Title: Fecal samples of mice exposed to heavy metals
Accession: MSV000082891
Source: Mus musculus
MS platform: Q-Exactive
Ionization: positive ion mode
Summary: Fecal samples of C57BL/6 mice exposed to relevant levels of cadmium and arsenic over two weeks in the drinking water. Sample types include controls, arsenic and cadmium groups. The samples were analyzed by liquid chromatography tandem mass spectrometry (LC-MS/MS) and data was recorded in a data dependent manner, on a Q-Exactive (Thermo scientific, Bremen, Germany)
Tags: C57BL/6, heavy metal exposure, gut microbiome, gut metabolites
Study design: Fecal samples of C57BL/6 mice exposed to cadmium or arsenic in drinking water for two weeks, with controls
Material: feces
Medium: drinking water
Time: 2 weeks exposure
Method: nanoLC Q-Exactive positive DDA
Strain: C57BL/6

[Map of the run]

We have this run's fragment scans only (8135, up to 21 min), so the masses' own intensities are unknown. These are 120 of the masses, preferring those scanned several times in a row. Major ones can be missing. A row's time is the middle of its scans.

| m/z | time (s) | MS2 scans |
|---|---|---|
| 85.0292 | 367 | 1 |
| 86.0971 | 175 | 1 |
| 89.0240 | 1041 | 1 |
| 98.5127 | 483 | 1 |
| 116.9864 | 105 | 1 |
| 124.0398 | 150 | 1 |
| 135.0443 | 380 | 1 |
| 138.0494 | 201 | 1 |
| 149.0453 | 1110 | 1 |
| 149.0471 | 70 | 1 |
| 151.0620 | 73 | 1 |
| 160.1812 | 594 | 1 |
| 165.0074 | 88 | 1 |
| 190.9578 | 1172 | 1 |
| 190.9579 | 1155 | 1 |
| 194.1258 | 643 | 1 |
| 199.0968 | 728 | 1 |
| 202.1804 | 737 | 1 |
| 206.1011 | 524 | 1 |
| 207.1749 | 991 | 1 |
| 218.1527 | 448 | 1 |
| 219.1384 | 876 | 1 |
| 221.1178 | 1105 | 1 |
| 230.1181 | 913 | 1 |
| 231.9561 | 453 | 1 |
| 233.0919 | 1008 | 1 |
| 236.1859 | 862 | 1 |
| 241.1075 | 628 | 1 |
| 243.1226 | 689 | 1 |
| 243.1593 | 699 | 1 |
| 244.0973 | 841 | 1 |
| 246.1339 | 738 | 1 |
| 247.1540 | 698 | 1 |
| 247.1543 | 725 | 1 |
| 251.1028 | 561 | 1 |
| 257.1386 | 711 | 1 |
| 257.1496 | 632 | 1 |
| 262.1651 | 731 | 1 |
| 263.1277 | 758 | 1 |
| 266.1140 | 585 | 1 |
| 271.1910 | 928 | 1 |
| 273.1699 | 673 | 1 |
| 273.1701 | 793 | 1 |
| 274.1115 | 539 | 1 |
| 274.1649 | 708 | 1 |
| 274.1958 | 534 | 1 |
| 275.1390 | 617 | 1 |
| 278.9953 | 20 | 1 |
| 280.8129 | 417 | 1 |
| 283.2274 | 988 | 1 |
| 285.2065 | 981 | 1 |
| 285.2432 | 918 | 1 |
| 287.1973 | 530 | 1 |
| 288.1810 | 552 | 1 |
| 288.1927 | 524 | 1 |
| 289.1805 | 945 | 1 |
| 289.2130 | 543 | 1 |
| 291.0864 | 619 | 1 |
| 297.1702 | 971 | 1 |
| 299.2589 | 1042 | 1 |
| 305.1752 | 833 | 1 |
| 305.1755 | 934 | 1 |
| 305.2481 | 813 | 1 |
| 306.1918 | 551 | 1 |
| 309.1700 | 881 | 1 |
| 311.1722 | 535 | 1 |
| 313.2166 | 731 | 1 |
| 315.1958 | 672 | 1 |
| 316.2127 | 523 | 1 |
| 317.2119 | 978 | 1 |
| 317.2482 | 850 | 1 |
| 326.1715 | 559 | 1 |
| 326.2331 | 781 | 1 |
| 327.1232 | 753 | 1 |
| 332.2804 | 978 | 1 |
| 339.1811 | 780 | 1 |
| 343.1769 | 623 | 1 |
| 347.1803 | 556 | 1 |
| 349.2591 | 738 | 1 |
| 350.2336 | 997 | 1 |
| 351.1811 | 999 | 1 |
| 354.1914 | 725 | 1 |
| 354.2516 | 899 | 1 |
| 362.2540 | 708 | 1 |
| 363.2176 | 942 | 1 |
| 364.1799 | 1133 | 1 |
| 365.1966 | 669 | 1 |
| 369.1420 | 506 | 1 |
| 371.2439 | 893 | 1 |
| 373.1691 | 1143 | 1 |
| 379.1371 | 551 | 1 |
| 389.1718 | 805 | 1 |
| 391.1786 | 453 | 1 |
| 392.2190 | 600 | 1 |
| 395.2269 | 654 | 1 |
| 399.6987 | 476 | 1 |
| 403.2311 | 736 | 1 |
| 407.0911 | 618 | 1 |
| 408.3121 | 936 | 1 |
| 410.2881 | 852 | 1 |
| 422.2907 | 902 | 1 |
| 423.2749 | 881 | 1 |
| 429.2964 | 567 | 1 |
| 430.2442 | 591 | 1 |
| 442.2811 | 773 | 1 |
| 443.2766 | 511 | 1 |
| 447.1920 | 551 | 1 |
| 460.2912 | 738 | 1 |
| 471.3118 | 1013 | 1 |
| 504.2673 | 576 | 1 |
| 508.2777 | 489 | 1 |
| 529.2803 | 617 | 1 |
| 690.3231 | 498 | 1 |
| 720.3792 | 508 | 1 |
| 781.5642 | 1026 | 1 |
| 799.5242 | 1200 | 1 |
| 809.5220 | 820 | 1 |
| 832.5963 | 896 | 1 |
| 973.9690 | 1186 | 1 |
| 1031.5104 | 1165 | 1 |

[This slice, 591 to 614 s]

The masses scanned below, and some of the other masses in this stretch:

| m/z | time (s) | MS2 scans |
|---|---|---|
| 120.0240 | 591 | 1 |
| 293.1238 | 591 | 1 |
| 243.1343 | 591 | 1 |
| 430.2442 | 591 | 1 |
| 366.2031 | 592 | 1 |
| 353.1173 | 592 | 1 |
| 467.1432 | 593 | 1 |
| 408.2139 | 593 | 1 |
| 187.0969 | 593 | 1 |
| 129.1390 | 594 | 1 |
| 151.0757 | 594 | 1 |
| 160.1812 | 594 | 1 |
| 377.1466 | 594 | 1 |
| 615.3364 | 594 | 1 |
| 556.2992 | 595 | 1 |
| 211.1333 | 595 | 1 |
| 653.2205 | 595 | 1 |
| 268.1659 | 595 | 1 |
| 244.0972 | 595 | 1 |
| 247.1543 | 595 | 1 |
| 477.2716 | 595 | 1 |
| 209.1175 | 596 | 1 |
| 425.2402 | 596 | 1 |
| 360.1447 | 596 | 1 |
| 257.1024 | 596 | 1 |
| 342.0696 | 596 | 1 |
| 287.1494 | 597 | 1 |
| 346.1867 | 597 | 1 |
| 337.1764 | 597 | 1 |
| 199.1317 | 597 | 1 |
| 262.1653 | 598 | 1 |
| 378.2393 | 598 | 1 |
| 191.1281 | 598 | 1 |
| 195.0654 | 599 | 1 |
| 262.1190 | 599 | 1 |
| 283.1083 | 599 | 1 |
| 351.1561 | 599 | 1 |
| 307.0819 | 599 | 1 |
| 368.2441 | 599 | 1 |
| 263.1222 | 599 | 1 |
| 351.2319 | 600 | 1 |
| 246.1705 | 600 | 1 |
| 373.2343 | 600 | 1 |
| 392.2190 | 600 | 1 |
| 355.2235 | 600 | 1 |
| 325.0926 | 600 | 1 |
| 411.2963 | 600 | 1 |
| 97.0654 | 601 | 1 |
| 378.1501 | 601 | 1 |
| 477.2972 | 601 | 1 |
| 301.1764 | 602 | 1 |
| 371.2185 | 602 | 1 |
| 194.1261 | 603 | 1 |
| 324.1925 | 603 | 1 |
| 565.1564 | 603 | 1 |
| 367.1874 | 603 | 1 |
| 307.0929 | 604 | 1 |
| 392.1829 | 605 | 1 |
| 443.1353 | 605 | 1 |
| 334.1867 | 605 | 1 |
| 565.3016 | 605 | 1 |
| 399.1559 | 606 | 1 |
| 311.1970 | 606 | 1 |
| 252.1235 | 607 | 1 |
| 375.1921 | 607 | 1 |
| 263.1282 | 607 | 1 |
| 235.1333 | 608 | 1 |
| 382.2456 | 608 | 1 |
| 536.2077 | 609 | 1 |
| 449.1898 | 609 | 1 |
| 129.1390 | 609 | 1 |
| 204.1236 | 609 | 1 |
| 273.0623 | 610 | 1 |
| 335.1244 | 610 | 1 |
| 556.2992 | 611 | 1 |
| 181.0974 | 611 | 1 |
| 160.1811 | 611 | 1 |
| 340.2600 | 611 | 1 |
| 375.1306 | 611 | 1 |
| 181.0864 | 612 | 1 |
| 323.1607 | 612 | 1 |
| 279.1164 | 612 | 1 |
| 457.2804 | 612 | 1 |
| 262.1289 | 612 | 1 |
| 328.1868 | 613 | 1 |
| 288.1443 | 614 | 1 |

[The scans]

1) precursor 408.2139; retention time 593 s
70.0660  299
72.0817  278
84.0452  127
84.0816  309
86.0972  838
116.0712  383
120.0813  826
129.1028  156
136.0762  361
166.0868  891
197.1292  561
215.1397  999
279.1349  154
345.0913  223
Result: Tentatively Glu-Ile-Phe, CCC(C)C(NC(=O)C(N)CCC(=O)O)C(=O)NC(Cc1ccccc1)C(=O)O or a related isomer (C20H29N3O6, [M+H]+). Confidence 0.52. Likely class: Polypeptides.
Peaks:
- 70.0660 C4H8N+
- 72.0817 C4H10N+
- 84.0452 C4H6NO+
- 84.0816 C5H10N+
- 86.0972 C5H12N+
- 116.0712 C5H10NO2+
- 120.0813 C8H10N+
- 129.1028 C6H13N2O+
- 136.0762 C8H10NO+
- 166.0868 C9H12NO2+
- 197.1292 C10H17N2O2+
- 215.1397 C10H19N2O3+
- 279.1349 C14H19N2O4+

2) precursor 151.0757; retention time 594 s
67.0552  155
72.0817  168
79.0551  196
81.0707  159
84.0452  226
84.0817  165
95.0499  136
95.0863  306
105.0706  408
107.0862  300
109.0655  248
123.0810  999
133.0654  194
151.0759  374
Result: The ion is best explained as C9H11O2+.
Peaks:
- 67.0552 C5H7+
- 79.0551 C6H7+
- 81.0707 C6H9+
- 95.0499 C6H7O+
- 95.0863 C7H11+
- 105.0706 C8H9+
- 107.0862 C8H11+
- 109.0655 C7H9O+
- 123.0810 C8H11O+
- 133.0654 C9H9O+
- 151.0759 C9H11O2+ precursor

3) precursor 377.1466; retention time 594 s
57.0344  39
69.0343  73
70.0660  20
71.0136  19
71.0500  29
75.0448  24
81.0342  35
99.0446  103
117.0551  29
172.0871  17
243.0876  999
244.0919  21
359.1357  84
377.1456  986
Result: Level 2: Riboflavin | C17H20N4O6 | [M+H]+ | Cc1cc2nc3c(=O)[nH]c(=O)nc-3n(CC(O)C(O)C(O)CO)c2cc1C Isomers are not excluded.
Peaks:
- 57.0344 C3H5O+
- 69.0343 C4H5O+
- 71.0136 C3H3O2+
- 71.0500 C4H7O+
- 75.0448 C3H7O2+
- 81.0342 C5H5O+
- 99.0446 C5H7O2+
- 117.0551 C5H9O3+
- 172.0871 C10H10N3+
- 359.1357 C17H19N4O5+
- 377.1456 C17H21N4O6+ precursor

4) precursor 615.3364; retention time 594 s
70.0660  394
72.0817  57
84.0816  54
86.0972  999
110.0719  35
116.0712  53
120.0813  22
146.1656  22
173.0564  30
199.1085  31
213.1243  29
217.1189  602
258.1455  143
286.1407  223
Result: Fragments with one fitting formula: 116.0712 C5H10NO2+, 86.0972 C5H12N+, 84.0816 C5H10N+, 72.0817 C4H10N+, 70.0660 C4H8N+. Possible markers: 86.0972 (leucine or isoleucine immonium), 70.0660 (proline immonium). No formula scored well. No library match.

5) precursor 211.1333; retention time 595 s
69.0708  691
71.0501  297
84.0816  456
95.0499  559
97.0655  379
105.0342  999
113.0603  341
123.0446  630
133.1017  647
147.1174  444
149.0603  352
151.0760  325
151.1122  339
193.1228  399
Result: Precursor loses H2O to 193.1228, C2H4O2 to 151.1122, CH2O2 + H2O to 147.1174. Fragments with one fitting formula: 147.1174 C11H15+, 133.1017 C10H13+, 123.0446 C7H7O2+, 113.0603 C6H9O2+, 97.0655 C6H9O+, 95.0499 C6H7O+, 71.0501 C4H7O+, 69.0708 C5H9+. No formula scored well. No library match.

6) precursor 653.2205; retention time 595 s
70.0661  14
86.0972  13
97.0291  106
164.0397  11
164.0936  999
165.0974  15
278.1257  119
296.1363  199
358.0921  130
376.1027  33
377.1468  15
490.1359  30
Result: Tentatively CN(C)c1ncnc2c1ncn2C1OC(COP(=O)(O)OCC2OC(n3cnc4c(N(C)C)ncnc43)C(O)C2O)C(O)C1O or a related isomer (C24H33N10O10P, [M+H]+). Confidence 0.51. Likely class: Purine nucleotides.
Peaks:
- 97.0291 C5H5O2+
Chance of each structure for C24H33N10O10P [M+H]+:
- CN(C)c1ncnc2c1ncn2C1OC(COP(=O)(O)OCC2OC(n3cnc4c(N(C)C)ncnc43)C(O)C2O)C(O)C1O (0.35)
- CN(C)c1ncnc2c1ncn2C1OC(COP(=O)(O)OC2C(CO)OC(n3cnc4c(N(C)C)ncnc43)C2O)C(O)C1O (in silico) (0.05)
- CN(C)c1ncnc2c1ncn2C1OC(COP(=O)(O)OC2C(O)C(CO)OC2n2cnc3c(N(C)C)ncnc32)C(O)C1O (in silico) (0.05)
- none of these (0.55)

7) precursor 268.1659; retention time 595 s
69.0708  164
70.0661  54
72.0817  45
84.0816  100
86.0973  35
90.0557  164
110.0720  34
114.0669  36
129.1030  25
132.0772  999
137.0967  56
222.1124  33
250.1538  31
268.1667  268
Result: Likely formula C13H21N3O3 ([M+H]+, ion C13H22N3O3+). Confidence 0.75. Likely class: Carboxylic acids and derivatives.
Peaks:
- 69.0708 C5H9+
- 70.0661 C4H8N+
- 72.0817 C4H10N+
- 84.0816 C5H10N+
- 90.0557 C3H8NO2+
- 132.0772 C4H10N3O2+
- 137.0967 C9H13O+
- 268.1667 C13H22N3O3+ precursor

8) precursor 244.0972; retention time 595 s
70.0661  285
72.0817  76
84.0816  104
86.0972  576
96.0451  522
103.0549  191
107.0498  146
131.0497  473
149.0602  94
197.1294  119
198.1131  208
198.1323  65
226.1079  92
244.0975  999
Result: Best ion formula, uncertain: C14H14NO3+. Possibly formed in the source. Confidence 0.67.
Peaks:
- 70.0661 C4H8N+
- 96.0451 C5H6NO+
- 103.0549 C8H7+
- 107.0498 C7H7O+
- 131.0497 C9H7O+
- 149.0602 C9H9O2+
- 244.0975 C14H14NO3+ precursor

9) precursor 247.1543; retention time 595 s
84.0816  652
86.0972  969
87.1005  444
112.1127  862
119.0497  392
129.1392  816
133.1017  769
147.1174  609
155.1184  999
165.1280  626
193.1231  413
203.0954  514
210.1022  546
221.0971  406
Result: Precursor loses 3 H2O to 193.1231. Fragments with one fitting formula: 129.1392 C7H17N2+, 112.1127 C7H14N+, 86.0972 C5H12N+, 84.0816 C5H10N+. Possible markers: 86.0972 (leucine or isoleucine immonium), 84.0816 (lysine or pipecolate immonium). No formula scored well. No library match.

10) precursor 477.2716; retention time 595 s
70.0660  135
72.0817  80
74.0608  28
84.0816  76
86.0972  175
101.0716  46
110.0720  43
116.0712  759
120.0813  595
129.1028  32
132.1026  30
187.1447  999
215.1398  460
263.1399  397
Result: Likely formula C24H36N4O6 ([M+H]+, ion C24H37N4O6+). Confidence 0.98. Likely class: Polypeptides.
Peaks:
- 70.0660 C4H8N+
- 72.0817 C4H10N+
- 84.0816 C5H10N+
- 86.0972 C5H12N+
- 101.0716 C4H9N2O+
- 110.0720 C5H8N3+
- 116.0712 C5H10NO2+
- 120.0813 C8H10N+
- 187.1447 C9H19N2O2+
- 215.1398 C10H19N2O3+
- 263.1399 C14H19N2O3+
Chance of each structure for C24H36N4O6 [M+H]+:
- CCC(C)C(NC(=O)C(N)C(C)O)C(=O)NC(Cc1ccccc1)C(=O)N1CCCC1C(=O)O (in silico) (0.19)
- CC(C)CC(NC(=O)C(N)C(C)O)C(=O)NC(Cc1ccccc1)C(=O)N1CCCC1C(=O)O (in silico) (0.03)
- none of these (0.78)

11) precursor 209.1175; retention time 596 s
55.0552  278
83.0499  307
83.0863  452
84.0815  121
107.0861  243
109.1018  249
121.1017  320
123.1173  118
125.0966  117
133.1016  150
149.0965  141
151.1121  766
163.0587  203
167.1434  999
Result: Precursor loses C2H4O2 to 149.0965, C3H2O3 to 123.1173. Fragments with one fitting formula: 133.1016 C10H13+, 123.1173 C9H15+, 121.1017 C9H13+, 109.1018 C8H13+, 107.0861 C8H11+, 84.0815 C5H10N+, 83.0863 C6H11+, 83.0499 C5H7O+, 55.0552 C4H7+. No formula scored well. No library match.

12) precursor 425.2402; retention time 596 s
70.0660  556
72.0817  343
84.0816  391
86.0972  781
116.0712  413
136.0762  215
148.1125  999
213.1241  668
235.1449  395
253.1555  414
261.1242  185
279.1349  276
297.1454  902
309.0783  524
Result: Comes out with scan 1, and together they fit one molecule, C20H29N3O6, as [M+H]+ there and [M+NH4]+ here. The ion is then C20H33N4O6+.
Peaks:
- 70.0660 C4H8N+
- 72.0817 C4H10N+
- 84.0816 C5H10N+
- 86.0972 C5H12N+
- 116.0712 C5H10NO2+
- 136.0762 C8H10NO+
- 148.1125 C10H14N+
- 213.1241 C10H17N2O3+
- 235.1449 C13H19N2O2+
- 253.1555 C13H21N2O3+
- 261.1242 C14H17N2O3+
- 279.1349 C14H19N2O4+
- 297.1454 C14H21N2O5+

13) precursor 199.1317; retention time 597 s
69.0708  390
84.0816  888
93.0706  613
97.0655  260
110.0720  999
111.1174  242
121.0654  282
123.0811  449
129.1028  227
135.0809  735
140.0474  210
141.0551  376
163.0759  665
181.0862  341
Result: Fragments with one fitting formula: 123.0811 C8H11O+, 111.1174 C8H15+, 97.0655 C6H9O+, 93.0706 C7H9+. No formula scored well. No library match.

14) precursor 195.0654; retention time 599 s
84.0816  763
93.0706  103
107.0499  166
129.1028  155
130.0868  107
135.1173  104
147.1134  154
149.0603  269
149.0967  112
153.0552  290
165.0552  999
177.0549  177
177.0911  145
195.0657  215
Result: Precursor loses H2O to 177.0549, CH2O to 165.0552, C2H2O to 153.0552, CH2O2 to 149.0603. Fragments with one fitting formula: 107.0499 C7H7O+, 93.0706 C7H9+. No formula scored well. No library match.

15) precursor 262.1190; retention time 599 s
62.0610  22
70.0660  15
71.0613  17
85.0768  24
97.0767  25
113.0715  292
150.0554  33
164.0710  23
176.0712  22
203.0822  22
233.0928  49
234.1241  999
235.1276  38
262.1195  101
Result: Likely formula C13H15N3O3 ([M+H]+, ion C13H16N3O3+). Confidence 0.97. Likely class: Azolidines.
Peaks:
- 113.0715 C5H9N2O+
- 233.0928 C12H13N2O3+
- 234.1241 C12H16N3O2+
- 262.1195 C13H16N3O3+ precursor

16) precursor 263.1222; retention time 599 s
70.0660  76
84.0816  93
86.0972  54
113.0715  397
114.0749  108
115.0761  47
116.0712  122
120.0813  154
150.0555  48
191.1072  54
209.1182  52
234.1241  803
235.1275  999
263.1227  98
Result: Likely formula C13H15N3O3 ([M+H]+, ion C13H16N3O3+). The selected precursor is its M+1 isotope peak. Confidence 0.82.

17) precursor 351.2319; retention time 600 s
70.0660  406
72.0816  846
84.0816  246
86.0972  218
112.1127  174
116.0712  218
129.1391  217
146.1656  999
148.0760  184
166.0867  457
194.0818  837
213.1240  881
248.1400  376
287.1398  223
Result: Fragments with one fitting formula: 146.1656 C7H20N3+, 129.1391 C7H17N2+, 116.0712 C5H10NO2+, 112.1127 C7H14N+, 86.0972 C5H12N+, 84.0816 C5H10N+, 72.0816 C4H10N+, 70.0660 C4H8N+. Possible markers: 86.0972 (leucine or isoleucine immonium), 84.0816 (lysine or pipecolate immonium), 70.0660 (proline immonium). No formula scored well. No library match.

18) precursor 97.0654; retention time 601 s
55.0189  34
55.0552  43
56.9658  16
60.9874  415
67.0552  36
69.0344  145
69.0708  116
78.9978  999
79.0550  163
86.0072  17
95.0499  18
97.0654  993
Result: Best ion formula, uncertain: C6H9O+. A better scan would help confirm this.

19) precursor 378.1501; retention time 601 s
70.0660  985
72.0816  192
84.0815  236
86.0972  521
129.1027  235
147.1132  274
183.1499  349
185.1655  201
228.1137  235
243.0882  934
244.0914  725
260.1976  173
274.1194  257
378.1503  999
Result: Fragments with one fitting formula: 147.1132 C6H15N2O2+, 86.0972 C5H12N+, 84.0815 C5H10N+, 72.0816 C4H10N+, 70.0660 C4H8N+. Possible markers: 86.0972 (leucine or isoleucine immonium), 84.0815 (lysine or pipecolate immonium), 70.0660 (proline immonium). No formula scored well. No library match.

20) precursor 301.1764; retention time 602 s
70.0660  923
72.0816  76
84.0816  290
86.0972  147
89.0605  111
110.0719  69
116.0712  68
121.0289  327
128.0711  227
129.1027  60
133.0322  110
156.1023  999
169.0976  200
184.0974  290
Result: Likely formula C14H24N2O5 ([M+H]+, ion C14H25N2O5+). Confidence 0.76. Likely class: Carboxylic acids and derivatives.
Peaks:
- 70.0660 C4H8N+
- 72.0816 C4H10N+
- 84.0816 C5H10N+
- 86.0972 C5H12N+
- 89.0605 C4H9O2+
- 116.0712 C5H10NO2+
- 121.0289 C7H5O2+
- 128.0711 C6H10NO2+
- 129.1027 C6H13N2O+
- 156.1023 C8H14NO2+
- 169.0976 C8H13N2O2+
- 184.0974 C9H14NO3+

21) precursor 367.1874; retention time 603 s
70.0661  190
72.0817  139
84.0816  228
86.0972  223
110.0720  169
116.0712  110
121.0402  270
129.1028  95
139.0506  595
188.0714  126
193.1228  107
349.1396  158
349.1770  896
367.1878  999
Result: Best ion formula, uncertain: C18H27N2O6+. Confidence 0.63.
Peaks:
- 70.0661 C4H8N+
- 72.0817 C4H10N+
- 84.0816 C5H10N+
- 86.0972 C5H12N+
- 116.0712 C5H10NO2+
- 121.0402 C6H5N2O+
- 129.1028 C6H13N2O+
- 139.0506 C6H7N2O2+
- 188.0714 C11H10NO2+
- 193.1228 C12H17O2+
- 349.1770 C18H25N2O5+
- 367.1878 C18H27N2O6+ precursor

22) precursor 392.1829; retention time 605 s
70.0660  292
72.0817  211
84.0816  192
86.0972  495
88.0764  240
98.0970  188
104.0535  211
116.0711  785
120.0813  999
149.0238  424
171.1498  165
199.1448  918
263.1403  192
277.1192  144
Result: Ion formula C19H26N3O6+; adduct and structure open. Another ion of the same compound would help confirm this. Confidence 0.93.
Peaks:
- 70.0660 C4H8N+
- 72.0817 C4H10N+
- 84.0816 C5H10N+
- 86.0972 C5H12N+
- 88.0764 C4H10NO+
- 98.0970 C6H12N+
- 116.0711 C5H10NO2+
- 120.0813 C8H10N+
- 149.0238 C8H5O3+
- 171.1498 C9H19N2O+
- 199.1448 C10H19N2O2+
- 263.1403 C14H19N2O3+
- 277.1192 C14H17N2O4+

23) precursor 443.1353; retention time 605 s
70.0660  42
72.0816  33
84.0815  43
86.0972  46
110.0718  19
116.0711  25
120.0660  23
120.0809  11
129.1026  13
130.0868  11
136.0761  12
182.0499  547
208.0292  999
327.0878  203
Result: Likely formula C16H22N6O7S ([M+H]+, ion C16H23N6O7S+). Confidence 0.95.
Peaks:
- 70.0660 C4H8N+
- 84.0815 C5H10N+
- 86.0972 C5H12N+
- 327.0878 C11H15N6O4S+
Chance of each structure for C16H22N6O7S [M+H]+:
- CSc1nc(NC(=O)NC(C(=O)O)C(C)O)c2ncn(C3CC(O)C(CO)O3)c2n1 (in silico) (0.22)
- none of these (0.78)

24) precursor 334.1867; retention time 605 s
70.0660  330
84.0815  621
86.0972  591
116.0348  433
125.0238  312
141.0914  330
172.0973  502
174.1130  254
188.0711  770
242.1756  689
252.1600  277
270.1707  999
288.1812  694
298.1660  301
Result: Likely formula C15H27NO7 ([M+H]+, ion C15H28NO7+). Confidence 0.97. Likely class: Carboxylic acids and derivatives.
Peaks:
- 70.0660 C4H8N+
- 84.0815 C5H10N+
- 86.0972 C5H12N+
- 116.0348 C4H6NO3+
- 125.0238 C6H5O3+
- 141.0914 C8H13O2+
- 172.0973 C8H14NO3+
- 174.1130 C8H16NO3+
- 242.1756 C13H24NO3+
- 252.1600 C14H22NO3+
- 270.1707 C14H24NO4+
- 288.1812 C14H26NO5+
- 298.1660 C15H24NO5+

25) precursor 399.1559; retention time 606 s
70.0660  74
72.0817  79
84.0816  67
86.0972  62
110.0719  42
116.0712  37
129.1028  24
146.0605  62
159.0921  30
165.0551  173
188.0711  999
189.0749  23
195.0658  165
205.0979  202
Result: Best ion formula, uncertain: C21H23N2O6+. Confidence 0.64.
Peaks:
- 70.0660 C4H8N+
- 72.0817 C4H10N+
- 84.0816 C5H10N+
- 86.0972 C5H12N+
- 146.0605 C9H8NO+
- 165.0551 C9H9O3+
- 188.0711 C11H10NO2+
- 195.0658 C10H11O4+
- 205.0979 C11H13N2O2+

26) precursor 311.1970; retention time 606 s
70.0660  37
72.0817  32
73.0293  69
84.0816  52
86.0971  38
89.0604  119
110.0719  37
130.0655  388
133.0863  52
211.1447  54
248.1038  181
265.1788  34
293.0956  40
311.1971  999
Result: Best ion formula, uncertain: C16H27N2O4+. The call may need more than this one scan. Confidence 0.66.
Peaks:
- 70.0660 C4H8N+
- 72.0817 C4H10N+
- 73.0293 C3H5O2+
- 84.0816 C5H10N+
- 86.0971 C5H12N+
- 130.0655 C9H8N+
- 211.1447 C11H19N2O2+
- 311.1971 C16H27N2O4+ precursor

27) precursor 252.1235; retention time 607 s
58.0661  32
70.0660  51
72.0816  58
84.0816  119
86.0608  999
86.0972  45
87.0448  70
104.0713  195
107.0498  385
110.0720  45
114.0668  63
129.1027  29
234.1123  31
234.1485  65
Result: Likely formula C13H17NO4 ([M+H]+, ion C13H18NO4+). Confidence 0.93.
Peaks:
- 70.0660 C4H8N+
- 72.0816 C4H10N+
- 84.0816 C5H10N+
- 86.0608 C4H8NO+
- 86.0972 C5H12N+
- 87.0448 C4H7O2+
- 104.0713 C4H10NO2+
- 107.0498 C7H7O+
Chance of each structure for C13H17NO4 [M+H]+:
- O=C(O)CCCNC(=O)CCc1ccc(O)cc1 (in silico) (0.21)
- none of these (0.79)

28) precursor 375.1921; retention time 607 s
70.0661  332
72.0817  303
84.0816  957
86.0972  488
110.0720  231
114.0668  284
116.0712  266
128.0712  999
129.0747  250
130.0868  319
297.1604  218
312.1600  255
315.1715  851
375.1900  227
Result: Likely formula C20H26N2O5 ([M+H]+, ion C20H27N2O5+). Confidence 0.82.
Peaks:
- 70.0661 C4H8N+
- 72.0817 C4H10N+
- 84.0816 C5H10N+
- 86.0972 C5H12N+
- 116.0712 C5H10NO2+
- 128.0712 C6H10NO2+
- 130.0868 C6H12NO2+
- 297.1604 C18H21N2O2+
- 312.1600 C19H22NO3+
- 315.1715 C18H23N2O3+
- 375.1900 C20H27N2O5+ precursor

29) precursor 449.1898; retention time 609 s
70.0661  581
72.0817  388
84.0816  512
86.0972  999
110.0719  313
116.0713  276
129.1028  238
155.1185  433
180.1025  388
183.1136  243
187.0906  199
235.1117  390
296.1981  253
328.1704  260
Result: Fragments with one fitting formula: 129.1028 C6H13N2O+, 116.0713 C5H10NO2+, 110.0719 C5H8N3+, 86.0972 C5H12N+, 84.0816 C5H10N+, 72.0817 C4H10N+, 70.0661 C4H8N+. Possible markers: 110.0719 (histidine immonium), 86.0972 (leucine or isoleucine immonium), 84.0816 (lysine or pipecolate immonium). No formula scored well. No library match.

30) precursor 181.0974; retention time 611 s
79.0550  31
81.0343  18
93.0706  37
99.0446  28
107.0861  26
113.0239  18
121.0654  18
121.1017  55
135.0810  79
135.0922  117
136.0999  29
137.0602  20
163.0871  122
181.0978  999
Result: Ion formula C9H13N2O2+; adduct and structure open. Confidence 0.99.
Peaks:
- 79.0550 C6H7+
- 81.0343 C5H5O+
- 93.0706 C7H9+
- 99.0446 C5H7O2+
- 107.0861 C8H11+
- 121.0654 C8H9O+
- 135.0922 C8H11N2+
- 136.0999 C8H12N2+•
- 137.0602 C8H9O2+
- 163.0871 C9H11N2O+
- 181.0978 C9H13N2O2+ precursor

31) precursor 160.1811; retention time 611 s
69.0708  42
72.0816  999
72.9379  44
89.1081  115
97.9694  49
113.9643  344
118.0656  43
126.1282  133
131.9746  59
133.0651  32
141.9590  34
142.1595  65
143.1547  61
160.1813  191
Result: Ion formula C8H22N3+; adduct and structure open. Confidence 1.00. Likely class: Organonitrogen compounds.
Peaks:
- 69.0708 C5H9+
- 72.0816 C4H10N+
- 89.1081 C4H13N2+
- 143.1547 C8H19N2+
- 160.1813 C8H22N3+ precursor

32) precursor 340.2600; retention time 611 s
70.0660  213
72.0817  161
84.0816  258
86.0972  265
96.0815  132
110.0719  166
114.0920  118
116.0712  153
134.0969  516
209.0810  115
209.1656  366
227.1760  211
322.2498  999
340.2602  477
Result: Ion formula C18H34N3O3+; adduct and structure open. Confidence 0.99.
Peaks:
- 70.0660 C4H8N+
- 72.0817 C4H10N+
- 84.0816 C5H10N+
- 86.0972 C5H12N+
- 96.0815 C6H10N+
- 110.0719 C5H8N3+
- 114.0920 C6H12NO+
- 116.0712 C5H10NO2+
- 134.0969 C9H12N+
- 209.1656 C12H21N2O+
- 227.1760 C12H23N2O2+
- 322.2498 C18H32N3O2+
- 340.2602 C18H34N3O3+ precursor

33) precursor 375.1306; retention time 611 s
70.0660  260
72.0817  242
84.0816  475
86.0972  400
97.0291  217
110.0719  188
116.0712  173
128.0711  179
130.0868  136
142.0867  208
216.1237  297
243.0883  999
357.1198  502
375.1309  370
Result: Likely formula C17H18N4O6 ([M+H]+, ion C17H19N4O6+). Confidence 0.91. Likely class: Pteridines and derivatives.
Peaks:
- 70.0660 C4H8N+
- 72.0817 C4H10N+
- 84.0816 C5H10N+
- 86.0972 C5H12N+
- 97.0291 C5H5O2+
- 110.0719 C5H8N3+
- 116.0712 C5H10NO2+
- 128.0711 C6H10NO2+
- 130.0868 C6H12NO2+
- 142.0867 C7H12NO2+
- 243.0883 C12H11N4O2+
- 357.1198 C17H17N4O5+
- 375.1309 C17H19N4O6+ precursor
Chance of each structure for C17H18N4O6 [M+H]+:
- Vitamin B2 aldehyde, Cc1cc2nc3c(=O)[nH]c(=O)nc-3n(CC(O)C(O)C(O)C=O)c2cc1C (0.21)
- Cc1cc2nc3c(=O)[nH]c(=O)nc-3n(CC3OC(O)C(O)C3O)c2cc1C (0.14)
- none of these (0.65)

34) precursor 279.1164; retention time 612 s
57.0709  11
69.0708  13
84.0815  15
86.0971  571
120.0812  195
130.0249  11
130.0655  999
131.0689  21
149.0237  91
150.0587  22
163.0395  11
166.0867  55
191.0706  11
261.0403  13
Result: Ranked ion formulas (unconfirmed): C14H19N2O2S+ 0.73. The first would be C14H18N2O2S as [M+H]+. Assuming C14H19N2O2S+: fragments: 166.0867 C9H12NO2+, 130.0655 C9H8N+, 120.0812 C8H10N+, 86.0971 C5H12N+. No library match.

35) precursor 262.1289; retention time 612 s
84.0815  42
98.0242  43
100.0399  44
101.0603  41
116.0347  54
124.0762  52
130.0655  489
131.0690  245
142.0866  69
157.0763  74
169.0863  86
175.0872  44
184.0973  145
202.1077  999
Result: Likely formula C11H19NO6 ([M+H]+, ion C11H20NO6+). Confidence 0.95. Likely class: Carboxylic acids and derivatives.
Peaks:
- 84.0815 C5H10N+
- 98.0242 C4H4NO2+
- 100.0399 C4H6NO2+
- 101.0603 C5H9O2+
- 116.0347 C4H6NO3+
- 124.0762 C7H10NO+
- 130.0655 C9H8N+
- 142.0866 C7H12NO2+
- 169.0863 C9H13O3+
- 184.0973 C9H14NO3+
- 202.1077 C9H16NO4+
Chance of each structure for C11H19NO6 [M+H]+:
- CC(=O)OCC(C)(C)C(O)C(=O)NCCC(=O)O (in silico) (0.15)
- CC(=O)OC(=O)CCNC(=O)C(O)C(C)(C)CO (0.04)
- none of these (0.81)

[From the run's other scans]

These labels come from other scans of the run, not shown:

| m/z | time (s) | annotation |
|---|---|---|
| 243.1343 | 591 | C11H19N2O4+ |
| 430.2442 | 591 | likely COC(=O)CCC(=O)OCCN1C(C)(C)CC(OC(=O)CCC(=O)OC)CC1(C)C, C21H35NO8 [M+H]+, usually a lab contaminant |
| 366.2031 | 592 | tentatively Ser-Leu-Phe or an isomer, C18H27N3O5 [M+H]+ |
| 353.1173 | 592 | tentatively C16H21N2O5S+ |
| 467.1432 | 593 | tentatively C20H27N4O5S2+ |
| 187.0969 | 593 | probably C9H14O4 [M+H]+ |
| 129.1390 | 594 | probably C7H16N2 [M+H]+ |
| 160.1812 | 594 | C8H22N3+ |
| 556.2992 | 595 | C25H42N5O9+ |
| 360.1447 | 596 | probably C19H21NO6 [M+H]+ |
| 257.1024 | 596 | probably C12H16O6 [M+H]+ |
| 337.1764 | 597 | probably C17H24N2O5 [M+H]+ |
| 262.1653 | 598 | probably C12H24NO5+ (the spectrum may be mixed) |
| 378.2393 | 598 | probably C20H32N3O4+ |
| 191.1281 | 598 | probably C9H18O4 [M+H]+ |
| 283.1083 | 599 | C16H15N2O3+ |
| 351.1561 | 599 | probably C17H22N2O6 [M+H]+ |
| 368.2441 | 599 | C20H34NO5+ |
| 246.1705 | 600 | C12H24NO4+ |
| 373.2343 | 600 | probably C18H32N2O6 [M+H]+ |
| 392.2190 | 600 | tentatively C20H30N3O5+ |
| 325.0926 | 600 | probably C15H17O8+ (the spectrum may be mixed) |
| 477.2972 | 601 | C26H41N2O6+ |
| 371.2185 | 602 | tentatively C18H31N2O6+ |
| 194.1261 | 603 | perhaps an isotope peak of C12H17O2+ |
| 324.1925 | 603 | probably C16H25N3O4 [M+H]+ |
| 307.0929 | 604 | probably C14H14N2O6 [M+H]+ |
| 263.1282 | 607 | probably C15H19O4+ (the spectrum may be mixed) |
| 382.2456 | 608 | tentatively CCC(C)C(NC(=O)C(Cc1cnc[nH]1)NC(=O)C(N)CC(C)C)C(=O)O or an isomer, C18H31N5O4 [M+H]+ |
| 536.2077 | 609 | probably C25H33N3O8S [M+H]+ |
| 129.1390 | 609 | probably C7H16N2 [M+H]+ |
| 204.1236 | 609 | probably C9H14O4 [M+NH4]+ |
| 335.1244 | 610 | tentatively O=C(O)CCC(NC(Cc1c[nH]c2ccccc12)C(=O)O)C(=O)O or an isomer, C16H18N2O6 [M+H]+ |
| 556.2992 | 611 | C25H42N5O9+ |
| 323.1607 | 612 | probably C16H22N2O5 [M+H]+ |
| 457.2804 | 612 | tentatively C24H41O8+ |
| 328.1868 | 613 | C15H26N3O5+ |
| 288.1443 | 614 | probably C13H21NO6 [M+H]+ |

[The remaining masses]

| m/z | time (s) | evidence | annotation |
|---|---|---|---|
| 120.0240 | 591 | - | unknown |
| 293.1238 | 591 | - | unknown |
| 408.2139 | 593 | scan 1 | tentatively Glu-Ile-Phe or an isomer, C20H29N3O6 [M+H]+ |
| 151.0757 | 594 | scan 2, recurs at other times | C9H11O2+ (perhaps background, or a peak's tail) |
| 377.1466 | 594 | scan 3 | putatively Riboflavin, C17H20N4O6 [M+H]+ |
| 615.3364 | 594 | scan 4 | unknown |
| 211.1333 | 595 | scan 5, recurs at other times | unknown (perhaps background, or a peak's tail) |
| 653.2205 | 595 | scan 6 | tentatively CN(C)c1ncnc2c1ncn2C1OC(COP(=O)(O)OCC2OC(n3cnc4c(N(C)C)ncnc43)C(O)C2O)C(O)C1O or an isomer, C24H33N10O10P [M+H]+ |
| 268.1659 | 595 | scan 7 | probably C13H21N3O3 [M+H]+ |
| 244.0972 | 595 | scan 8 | tentatively C14H14NO3+ |
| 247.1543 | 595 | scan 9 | unknown |
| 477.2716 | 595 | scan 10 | probably C24H36N4O6 [M+H]+ |
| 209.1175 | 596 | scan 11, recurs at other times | unknown (perhaps background, or a peak's tail) |
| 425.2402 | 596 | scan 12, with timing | probably [M+NH4]+ of the molecule that gives 408.2139 (tentatively Glu-Ile-Phe or an isomer) |
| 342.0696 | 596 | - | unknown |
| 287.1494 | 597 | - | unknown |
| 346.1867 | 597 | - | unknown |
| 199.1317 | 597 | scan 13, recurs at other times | unknown (perhaps background, or a peak's tail) |
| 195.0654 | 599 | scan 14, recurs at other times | unknown (perhaps background, or a peak's tail) |
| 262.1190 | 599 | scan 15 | probably C13H15N3O3 [M+H]+ |
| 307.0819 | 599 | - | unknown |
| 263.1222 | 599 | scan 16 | perhaps an isotope peak of C13H16N3O3+ |
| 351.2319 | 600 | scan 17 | unknown |
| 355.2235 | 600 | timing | probably [M+H-H2O]+ of the molecule that gives 373.2343 (C18H32N2O6) |
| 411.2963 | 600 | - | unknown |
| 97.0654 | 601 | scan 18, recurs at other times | tentatively C6H9O+ (perhaps background, or a peak's tail) |
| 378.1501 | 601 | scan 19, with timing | probably [M+2Na-H]+ of the molecule that gives 334.1867 (C15H27NO7) |
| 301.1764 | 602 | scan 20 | probably C14H24N2O5 [M+H]+ |
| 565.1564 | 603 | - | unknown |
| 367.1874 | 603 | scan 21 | tentatively C18H27N2O6+ |
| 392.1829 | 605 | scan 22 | probably C19H26N3O6+ |
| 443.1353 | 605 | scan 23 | probably C16H22N6O7S [M+H]+ |
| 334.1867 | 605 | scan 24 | probably C15H27NO7 [M+H]+ |
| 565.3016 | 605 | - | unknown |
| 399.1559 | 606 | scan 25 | tentatively C21H23N2O6+ |
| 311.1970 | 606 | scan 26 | tentatively C16H27N2O4+ |
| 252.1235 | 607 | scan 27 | probably C13H17NO4 [M+H]+ |
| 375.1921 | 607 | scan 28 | probably C20H26N2O5 [M+H]+ |
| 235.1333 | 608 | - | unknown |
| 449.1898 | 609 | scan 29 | unknown |
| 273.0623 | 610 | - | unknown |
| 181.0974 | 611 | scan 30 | C9H13N2O2+ |
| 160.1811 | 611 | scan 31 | C8H22N3+ |
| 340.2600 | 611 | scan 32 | C18H34N3O3+ |
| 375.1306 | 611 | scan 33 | probably C17H18N4O6 [M+H]+ |
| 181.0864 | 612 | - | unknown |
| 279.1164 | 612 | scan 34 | unknown |
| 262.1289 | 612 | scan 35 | probably C11H19NO6 [M+H]+ |

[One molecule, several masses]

- At 593 s, 2 masses probably come from one molecule, tentatively Glu-Ile-Phe or an isomer (C20H29N3O6): 408.2139 [M+H]+ and 425.2402 [M+NH4]+.
- At 600 s, 2 masses probably come from one molecule, C18H32N2O6: 373.2343 [M+H]+ and 355.2235 [M+H-H2O]+.
- At 605 s, 2 masses probably come from one molecule, C15H27NO7: 334.1867 [M+H]+ and 378.1501 [M+2Na-H]+.